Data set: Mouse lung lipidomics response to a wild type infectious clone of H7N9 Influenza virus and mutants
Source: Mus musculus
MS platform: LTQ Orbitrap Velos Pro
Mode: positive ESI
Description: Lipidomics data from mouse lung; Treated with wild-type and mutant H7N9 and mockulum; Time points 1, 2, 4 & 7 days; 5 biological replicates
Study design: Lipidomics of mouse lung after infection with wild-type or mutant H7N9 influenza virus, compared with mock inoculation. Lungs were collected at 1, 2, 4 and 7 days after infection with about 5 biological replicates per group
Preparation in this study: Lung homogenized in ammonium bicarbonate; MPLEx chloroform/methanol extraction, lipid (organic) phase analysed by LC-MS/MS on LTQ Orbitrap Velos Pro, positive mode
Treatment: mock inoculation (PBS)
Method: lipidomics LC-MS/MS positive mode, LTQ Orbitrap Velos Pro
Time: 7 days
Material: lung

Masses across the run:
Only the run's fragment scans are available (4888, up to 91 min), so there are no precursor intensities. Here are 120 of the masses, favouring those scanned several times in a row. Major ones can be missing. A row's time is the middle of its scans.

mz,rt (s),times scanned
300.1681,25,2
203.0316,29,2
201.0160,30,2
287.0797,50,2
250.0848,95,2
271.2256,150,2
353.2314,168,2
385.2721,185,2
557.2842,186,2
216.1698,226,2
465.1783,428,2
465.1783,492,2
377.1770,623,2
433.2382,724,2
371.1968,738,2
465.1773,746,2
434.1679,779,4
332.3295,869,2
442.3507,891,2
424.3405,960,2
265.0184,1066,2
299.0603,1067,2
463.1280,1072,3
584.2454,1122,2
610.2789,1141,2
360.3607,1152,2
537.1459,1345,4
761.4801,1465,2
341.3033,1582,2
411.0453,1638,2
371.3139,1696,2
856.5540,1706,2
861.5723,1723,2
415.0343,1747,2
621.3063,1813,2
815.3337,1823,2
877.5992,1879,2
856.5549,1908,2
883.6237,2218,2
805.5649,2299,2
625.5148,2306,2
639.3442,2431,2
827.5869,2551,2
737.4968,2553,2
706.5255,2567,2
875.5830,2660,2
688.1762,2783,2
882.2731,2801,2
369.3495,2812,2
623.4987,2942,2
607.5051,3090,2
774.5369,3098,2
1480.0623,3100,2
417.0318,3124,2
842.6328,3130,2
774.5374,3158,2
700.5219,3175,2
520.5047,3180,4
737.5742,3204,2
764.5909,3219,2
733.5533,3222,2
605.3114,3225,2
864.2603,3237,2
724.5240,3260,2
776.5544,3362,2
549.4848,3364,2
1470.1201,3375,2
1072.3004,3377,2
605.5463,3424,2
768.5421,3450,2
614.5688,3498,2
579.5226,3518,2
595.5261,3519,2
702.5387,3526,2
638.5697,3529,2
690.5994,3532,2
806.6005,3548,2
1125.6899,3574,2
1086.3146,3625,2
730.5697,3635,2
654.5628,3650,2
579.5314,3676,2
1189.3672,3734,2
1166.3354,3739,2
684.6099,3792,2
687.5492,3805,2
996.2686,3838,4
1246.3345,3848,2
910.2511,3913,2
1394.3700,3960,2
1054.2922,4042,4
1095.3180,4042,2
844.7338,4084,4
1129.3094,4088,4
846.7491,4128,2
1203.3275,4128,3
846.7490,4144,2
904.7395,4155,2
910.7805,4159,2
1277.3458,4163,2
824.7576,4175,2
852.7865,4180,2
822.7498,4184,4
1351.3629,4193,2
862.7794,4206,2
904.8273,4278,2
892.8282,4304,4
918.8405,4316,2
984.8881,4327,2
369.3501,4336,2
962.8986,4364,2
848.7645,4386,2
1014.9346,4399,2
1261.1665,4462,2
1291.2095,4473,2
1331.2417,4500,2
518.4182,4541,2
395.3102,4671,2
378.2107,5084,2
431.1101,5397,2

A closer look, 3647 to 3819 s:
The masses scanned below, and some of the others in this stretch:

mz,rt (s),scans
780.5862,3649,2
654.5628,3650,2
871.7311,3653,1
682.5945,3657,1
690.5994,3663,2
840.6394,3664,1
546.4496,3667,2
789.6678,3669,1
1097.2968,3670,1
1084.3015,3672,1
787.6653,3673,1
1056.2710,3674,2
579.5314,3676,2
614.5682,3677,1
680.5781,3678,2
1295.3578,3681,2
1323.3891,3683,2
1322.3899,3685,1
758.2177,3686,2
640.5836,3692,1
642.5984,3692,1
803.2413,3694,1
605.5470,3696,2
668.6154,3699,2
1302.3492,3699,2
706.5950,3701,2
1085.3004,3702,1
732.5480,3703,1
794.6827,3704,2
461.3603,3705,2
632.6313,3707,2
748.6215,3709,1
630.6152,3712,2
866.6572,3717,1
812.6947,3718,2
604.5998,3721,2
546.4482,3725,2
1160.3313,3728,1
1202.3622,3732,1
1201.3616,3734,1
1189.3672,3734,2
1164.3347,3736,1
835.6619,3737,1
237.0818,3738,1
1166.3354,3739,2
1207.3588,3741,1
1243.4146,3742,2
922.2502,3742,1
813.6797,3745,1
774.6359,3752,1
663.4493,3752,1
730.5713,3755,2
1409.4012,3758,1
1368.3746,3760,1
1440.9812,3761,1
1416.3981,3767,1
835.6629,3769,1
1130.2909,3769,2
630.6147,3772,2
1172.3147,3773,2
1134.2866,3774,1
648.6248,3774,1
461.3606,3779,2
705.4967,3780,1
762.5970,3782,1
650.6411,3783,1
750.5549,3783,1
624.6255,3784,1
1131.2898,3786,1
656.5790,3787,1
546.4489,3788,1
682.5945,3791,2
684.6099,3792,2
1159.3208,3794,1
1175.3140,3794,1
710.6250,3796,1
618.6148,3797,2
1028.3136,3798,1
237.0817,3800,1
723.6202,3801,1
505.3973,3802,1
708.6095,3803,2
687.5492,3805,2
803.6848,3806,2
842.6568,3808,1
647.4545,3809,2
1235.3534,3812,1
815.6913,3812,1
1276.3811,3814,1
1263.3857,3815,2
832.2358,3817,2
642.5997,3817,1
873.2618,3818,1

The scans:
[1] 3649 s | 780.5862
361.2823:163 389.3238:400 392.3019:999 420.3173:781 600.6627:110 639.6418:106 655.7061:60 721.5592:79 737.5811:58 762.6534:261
Ion formula C45H83NO7P+; adduct and structure open. This scan alone may not settle the call.

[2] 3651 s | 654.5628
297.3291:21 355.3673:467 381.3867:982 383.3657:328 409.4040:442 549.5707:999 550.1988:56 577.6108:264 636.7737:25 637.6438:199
Ion formula C39H76NO6+; adduct and structure open. This scan alone may not settle the call.

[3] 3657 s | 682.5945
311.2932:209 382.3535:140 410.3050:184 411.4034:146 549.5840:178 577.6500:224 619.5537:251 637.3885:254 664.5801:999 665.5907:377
Tentative composition C41H80NO6+.

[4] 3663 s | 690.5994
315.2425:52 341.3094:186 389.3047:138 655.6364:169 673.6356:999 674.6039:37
Ion formula C43H80NO5+; adduct and structure open. This scan alone may not settle the call. Much of the strong signal is not assigned to this ion.

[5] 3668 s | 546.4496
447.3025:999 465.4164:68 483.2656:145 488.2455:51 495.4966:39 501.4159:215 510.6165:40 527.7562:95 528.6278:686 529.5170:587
Ion formula C34H60NO4+; adduct and structure open. This scan alone may not settle the call. Much of the strong signal is not assigned to this ion.

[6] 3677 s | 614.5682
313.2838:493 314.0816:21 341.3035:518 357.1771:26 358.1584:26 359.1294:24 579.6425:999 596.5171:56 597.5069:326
Tentative composition C37H76NO5+. Much of the strong signal is not assigned to this ion.

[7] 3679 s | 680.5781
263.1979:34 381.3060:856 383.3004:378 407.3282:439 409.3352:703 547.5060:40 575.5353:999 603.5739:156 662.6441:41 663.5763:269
Tentative composition C41H78NO6+.

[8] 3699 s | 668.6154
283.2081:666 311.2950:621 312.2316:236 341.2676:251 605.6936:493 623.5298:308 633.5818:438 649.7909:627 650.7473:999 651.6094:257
Tentative composition C41H82NO5+.

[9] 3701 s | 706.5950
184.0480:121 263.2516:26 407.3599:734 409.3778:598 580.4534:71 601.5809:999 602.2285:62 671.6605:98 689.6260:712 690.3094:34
Ion formula C43H80NO6+; adduct and structure open. This scan alone may not settle the call.

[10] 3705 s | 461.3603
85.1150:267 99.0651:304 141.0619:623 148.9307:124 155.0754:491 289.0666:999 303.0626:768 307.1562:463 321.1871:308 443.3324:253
Ion formula C29H49O4+; adduct and structure open. This scan alone may not settle the call. Much of the strong signal is not assigned to this ion.

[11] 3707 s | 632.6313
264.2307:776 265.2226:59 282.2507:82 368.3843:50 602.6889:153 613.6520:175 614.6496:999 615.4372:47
Ion formula C42H82NO2+; adduct and structure open. This scan alone may not settle the call. Much of the strong signal is not assigned to this ion.

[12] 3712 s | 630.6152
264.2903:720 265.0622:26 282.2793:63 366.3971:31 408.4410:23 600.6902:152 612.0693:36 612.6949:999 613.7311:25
Ion formula C42H80NO2+; adduct and structure open. This scan alone may not settle the call. Much of the strong signal is not assigned to this ion.

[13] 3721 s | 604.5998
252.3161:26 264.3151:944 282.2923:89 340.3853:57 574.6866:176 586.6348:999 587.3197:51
Ion formula C40H78NO2+; adduct and structure open. This scan alone may not settle the call. Much of the strong signal is not assigned to this ion.

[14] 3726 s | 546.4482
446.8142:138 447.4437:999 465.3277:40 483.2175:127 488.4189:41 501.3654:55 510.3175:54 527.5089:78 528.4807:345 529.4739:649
Ion formula C34H60NO4+; adduct and structure open. This scan alone may not settle the call.

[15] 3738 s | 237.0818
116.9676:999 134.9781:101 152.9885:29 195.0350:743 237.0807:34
Reads as inorganic or metal-containing ion. Estimated probability 0.93.

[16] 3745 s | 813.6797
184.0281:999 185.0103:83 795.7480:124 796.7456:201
Tentative composition C47H94N2O6P+. Estimated probability 0.73.
Peaks: m/z 184.0281 C8H9O3P+• | m/z 185.0103 C6H6N2O3P+

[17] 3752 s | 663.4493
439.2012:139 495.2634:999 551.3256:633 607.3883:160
Likely Tris(2,4-di-tert-butylphenyl)phosphate, CC(C)(C)c1ccc(OP(=O)(Oc2ccc(C(C)(C)C)cc2C(C)(C)C)Oc2ccc(C(C)(C)C)cc2C(C)(C)C)c(C(C)(C)C)c1 (C42H63O4P, [M+H]+). Estimated probability 0.80.
Peaks: m/z 439.2012 C26H32O4P+ | m/z 495.2634 C30H40O4P+ | m/z 551.3256 C34H48O4P+ | m/z 607.3883 C38H56O4P+ (C4H8 lost)
Possible structures for C42H63O4P [M+H]+ (probability): 80% Tris(2,4-di-tert-butylphenyl)phosphate, CC(C)(C)c1ccc(OP(=O)(Oc2ccc(C(C)(C)C)cc2C(C)(C)C)Oc2ccc(C(C)(C)C)cc2C(C)(C)C)c(C(C)(C)C)c1 | 4% tris(3,5-ditert-butylphenyl) phosphate, CC(C)(C)c1cc(OP(=O)(Oc2cc(C(C)(C)C)cc(C(C)(C)C)c2)Oc2cc(C(C)(C)C)cc(C(C)(C)C)c2)cc(C(C)(C)C)c1 | 16% other

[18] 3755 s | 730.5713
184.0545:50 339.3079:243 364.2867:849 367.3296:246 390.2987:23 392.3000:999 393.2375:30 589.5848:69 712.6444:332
Ion formula C41H81NO7P+; adduct and structure open. This scan alone may not settle the call.

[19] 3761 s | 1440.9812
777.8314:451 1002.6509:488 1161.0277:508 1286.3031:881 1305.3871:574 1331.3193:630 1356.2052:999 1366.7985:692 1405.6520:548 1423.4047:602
Tentative composition C79H144NO17P2+. Much of the strong signal is not assigned to this ion.

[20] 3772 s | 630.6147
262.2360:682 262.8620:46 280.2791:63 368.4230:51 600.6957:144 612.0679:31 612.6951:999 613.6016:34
Ion formula C42H80NO2+; adduct and structure open. This scan alone may not settle the call. Much of the strong signal is not assigned to this ion.

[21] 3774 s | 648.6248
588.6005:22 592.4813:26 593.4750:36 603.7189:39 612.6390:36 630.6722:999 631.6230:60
Ion formula C42H82NO3+; adduct and structure open. This scan alone may not settle the call. Much of the strong signal is not assigned to this ion.

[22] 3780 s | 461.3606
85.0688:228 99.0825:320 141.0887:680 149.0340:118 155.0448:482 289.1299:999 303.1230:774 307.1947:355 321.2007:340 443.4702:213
Ion formula C29H49O4+; adduct and structure open. This scan alone may not settle the call. Much of the strong signal is not assigned to this ion.

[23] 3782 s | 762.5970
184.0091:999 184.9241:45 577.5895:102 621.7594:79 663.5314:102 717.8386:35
Tentative composition C42H85NO8P+. This scan alone may not settle the call.

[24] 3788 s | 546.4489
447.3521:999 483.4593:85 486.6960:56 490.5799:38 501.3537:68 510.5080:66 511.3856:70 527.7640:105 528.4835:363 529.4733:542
Tentative composition C34H60NO4+.

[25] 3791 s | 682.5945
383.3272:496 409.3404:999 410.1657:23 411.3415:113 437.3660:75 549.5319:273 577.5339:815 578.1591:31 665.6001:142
Ion formula C41H80NO6+; adduct and structure open. This scan alone may not settle the call.

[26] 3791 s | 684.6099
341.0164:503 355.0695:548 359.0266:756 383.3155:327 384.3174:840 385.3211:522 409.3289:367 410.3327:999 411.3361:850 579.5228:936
Tentative composition C41H82NO6+.

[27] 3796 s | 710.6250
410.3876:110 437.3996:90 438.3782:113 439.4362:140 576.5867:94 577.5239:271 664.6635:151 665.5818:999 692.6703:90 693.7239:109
Tentative composition C43H84NO6+. This scan alone may not settle the call. Much of the strong signal is not assigned to this ion.

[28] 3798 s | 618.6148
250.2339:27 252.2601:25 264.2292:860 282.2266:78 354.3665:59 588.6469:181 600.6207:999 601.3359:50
Ion formula C41H80NO2+; adduct and structure open. This scan alone may not settle the call. Much of the strong signal is not assigned to this ion.

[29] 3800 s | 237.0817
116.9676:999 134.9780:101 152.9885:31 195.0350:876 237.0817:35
Reads as inorganic or metal-containing ion. Estimated probability 0.93.

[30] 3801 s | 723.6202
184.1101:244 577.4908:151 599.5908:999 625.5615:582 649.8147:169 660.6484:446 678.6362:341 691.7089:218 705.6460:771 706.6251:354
Tentative composition C43H83N2O6+. This ion alone may not settle the call.

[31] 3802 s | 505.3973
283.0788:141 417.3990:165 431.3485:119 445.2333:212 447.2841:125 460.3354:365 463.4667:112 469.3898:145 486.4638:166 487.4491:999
Reads as siloxane background ion. This scan alone may not settle the call. Estimated probability 0.93.

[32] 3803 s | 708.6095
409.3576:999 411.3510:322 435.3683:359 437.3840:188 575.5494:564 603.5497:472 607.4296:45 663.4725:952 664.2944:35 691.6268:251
Ion formula C43H82NO6+; adduct and structure open. This scan alone may not settle the call.

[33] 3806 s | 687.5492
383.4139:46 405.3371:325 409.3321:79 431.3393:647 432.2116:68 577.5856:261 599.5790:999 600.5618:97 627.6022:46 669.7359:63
Ion formula C41H76NaO6+; adduct and structure open. This scan alone may not settle the call.

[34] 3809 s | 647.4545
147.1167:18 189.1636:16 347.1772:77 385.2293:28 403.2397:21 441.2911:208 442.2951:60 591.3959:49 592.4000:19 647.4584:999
[M+H]+ of C42H63O3P; a weak lead is Irgafos 168, CC(C)(C)c1ccc(OP(Oc2ccc(C(C)(C)C)cc2C(C)(C)C)Oc2ccc(C(C)(C)C)cc2C(C)(C)C)c(C(C)(C)C)c1 or something close to it. Estimated probability 0.50. Likely class: Benzene and substituted derivatives.
Peaks: m/z 147.1167 C11H15+ | m/z 189.1636 C14H21+ | m/z 403.2397 C24H36O3P+ | m/z 591.3959 C38H56O3P+ (C4H8 lost) | m/z 647.4584 C42H64O3P+ (precursor)
Possible structures for C42H63O3P [M+H]+ (probability): 38% Irgafos 168, CC(C)(C)c1ccc(OP(Oc2ccc(C(C)(C)C)cc2C(C)(C)C)Oc2ccc(C(C)(C)C)cc2C(C)(C)C)c(C(C)(C)C)c1 | 3% tris(3,5-ditert-butylphenyl) phosphite, CC(C)(C)c1cc(OP(Oc2cc(C(C)(C)C)cc(C(C)(C)C)c2)Oc2cc(C(C)(C)C)cc(C(C)(C)C)c2)cc(C(C)(C)C)c1 | 59% other

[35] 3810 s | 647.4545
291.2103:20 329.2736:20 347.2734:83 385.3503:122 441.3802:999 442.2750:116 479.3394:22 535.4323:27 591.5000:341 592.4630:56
Ion formula C42H64O3P+; adduct and structure open. This scan alone may not settle the call. Much of the strong signal is not assigned to this ion.

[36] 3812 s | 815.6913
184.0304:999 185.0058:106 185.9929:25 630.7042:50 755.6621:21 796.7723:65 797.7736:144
Tentatively the lipid SM 42:1;O2 (C47H95N2O6P, [M+H]+). Estimated probability 0.62.

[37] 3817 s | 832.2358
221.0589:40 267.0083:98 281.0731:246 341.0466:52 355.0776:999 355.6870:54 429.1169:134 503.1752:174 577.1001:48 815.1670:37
Reads as siloxane background ion. This scan alone may not settle the call. Estimated probability 0.93.

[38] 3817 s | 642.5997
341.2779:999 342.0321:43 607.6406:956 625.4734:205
Tentative composition C39H80NO5+. Much of the strong signal is not assigned to this ion.

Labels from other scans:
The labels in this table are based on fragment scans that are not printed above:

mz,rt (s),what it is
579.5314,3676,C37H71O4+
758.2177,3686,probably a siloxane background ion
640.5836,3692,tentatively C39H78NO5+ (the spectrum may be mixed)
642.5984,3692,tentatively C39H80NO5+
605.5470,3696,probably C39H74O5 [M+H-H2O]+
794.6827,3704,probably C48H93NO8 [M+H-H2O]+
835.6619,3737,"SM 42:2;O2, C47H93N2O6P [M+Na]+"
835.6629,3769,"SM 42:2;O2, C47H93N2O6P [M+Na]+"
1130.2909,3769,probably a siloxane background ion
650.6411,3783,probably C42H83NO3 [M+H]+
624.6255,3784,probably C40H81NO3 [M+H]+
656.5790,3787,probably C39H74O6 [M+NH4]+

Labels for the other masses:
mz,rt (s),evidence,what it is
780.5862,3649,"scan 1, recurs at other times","probably C45H83NO7P+ (perhaps background, or a peak's tail)"
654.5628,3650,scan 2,probably C39H76NO6+
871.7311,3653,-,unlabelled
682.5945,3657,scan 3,tentatively C41H80NO6+
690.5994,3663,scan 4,probably C43H80NO5+ (the spectrum may be mixed)
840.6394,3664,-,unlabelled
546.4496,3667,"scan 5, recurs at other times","probably C34H60NO4+ (the spectrum may be mixed) (perhaps background, or a peak's tail)"
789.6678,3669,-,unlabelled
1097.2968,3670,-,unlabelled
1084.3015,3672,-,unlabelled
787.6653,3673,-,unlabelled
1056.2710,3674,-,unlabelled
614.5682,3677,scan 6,tentatively C37H76NO5+ (the spectrum may be mixed)
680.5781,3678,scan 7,tentatively C41H78NO6+
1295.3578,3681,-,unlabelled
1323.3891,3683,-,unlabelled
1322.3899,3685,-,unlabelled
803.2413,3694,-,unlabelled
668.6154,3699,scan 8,tentatively C41H82NO5+
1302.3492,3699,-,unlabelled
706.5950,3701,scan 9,probably C43H80NO6+
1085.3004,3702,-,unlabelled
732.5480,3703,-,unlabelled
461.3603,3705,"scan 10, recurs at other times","probably C29H49O4+ (the spectrum may be mixed) (perhaps background, or a peak's tail)"
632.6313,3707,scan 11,probably C42H82NO2+ (the spectrum may be mixed)
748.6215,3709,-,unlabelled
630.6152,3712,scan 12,probably C42H80NO2+ (the spectrum may be mixed)
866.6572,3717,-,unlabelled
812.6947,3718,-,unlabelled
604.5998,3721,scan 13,probably C40H78NO2+ (the spectrum may be mixed)
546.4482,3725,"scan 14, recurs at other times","probably C34H60NO4+ (perhaps background, or a peak's tail)"
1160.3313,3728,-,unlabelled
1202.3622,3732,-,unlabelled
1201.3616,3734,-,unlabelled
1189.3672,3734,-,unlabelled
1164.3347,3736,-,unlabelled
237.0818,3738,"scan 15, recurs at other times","probably an inorganic or metal-containing ion (perhaps background, or a peak's tail)"
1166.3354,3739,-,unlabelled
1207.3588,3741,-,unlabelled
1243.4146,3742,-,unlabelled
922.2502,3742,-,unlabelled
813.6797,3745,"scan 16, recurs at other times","tentatively C47H94N2O6P+ (perhaps background, or a peak's tail)"
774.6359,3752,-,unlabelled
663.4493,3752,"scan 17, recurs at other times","likely Tris(2,4-di-tert-butylphenyl)phosphate, C42H63O4P [M+H]+, usually a lab contaminant (perhaps background, or a peak's tail)"
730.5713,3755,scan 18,probably C41H81NO7P+
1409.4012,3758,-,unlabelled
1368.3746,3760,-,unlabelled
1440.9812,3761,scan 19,tentatively C79H144NO17P2+ (the spectrum may be mixed)
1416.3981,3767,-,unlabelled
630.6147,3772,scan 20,probably C42H80NO2+ (the spectrum may be mixed)
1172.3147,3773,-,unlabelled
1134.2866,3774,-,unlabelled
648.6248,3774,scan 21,probably C42H82NO3+ (the spectrum may be mixed)
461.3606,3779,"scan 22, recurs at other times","probably C29H49O4+ (the spectrum may be mixed) (perhaps background, or a peak's tail)"
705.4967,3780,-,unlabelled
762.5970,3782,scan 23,tentatively C42H85NO8P+
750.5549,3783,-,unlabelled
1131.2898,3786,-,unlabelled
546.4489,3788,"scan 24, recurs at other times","tentatively C34H60NO4+ (perhaps background, or a peak's tail)"
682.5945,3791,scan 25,probably C41H80NO6+
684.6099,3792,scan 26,tentatively C41H82NO6+
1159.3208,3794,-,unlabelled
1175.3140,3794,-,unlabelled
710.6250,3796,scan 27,tentatively C43H84NO6+ (the spectrum may be mixed)
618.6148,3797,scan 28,probably C41H80NO2+ (the spectrum may be mixed)
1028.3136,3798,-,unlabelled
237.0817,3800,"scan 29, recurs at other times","probably an inorganic or metal-containing ion (perhaps background, or a peak's tail)"
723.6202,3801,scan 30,tentatively C43H83N2O6+
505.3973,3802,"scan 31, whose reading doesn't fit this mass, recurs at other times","unlabelled (perhaps background, or a peak's tail)"
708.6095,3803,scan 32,probably C43H82NO6+
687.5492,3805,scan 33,probably C41H76NaO6+
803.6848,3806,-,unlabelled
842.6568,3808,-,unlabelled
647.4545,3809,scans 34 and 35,"tentatively Irgafos 168 or an isomer, C42H63O3P [M+H]+, usually a lab contaminant"
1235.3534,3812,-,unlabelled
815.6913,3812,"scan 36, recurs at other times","tentatively SM 42:1;O2, C47H95N2O6P [M+H]+ (perhaps background, or a peak's tail)"
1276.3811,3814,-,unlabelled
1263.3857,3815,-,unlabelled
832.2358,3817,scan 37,probably a siloxane background ion
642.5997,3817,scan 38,tentatively C39H80NO5+ (the spectrum may be mixed)
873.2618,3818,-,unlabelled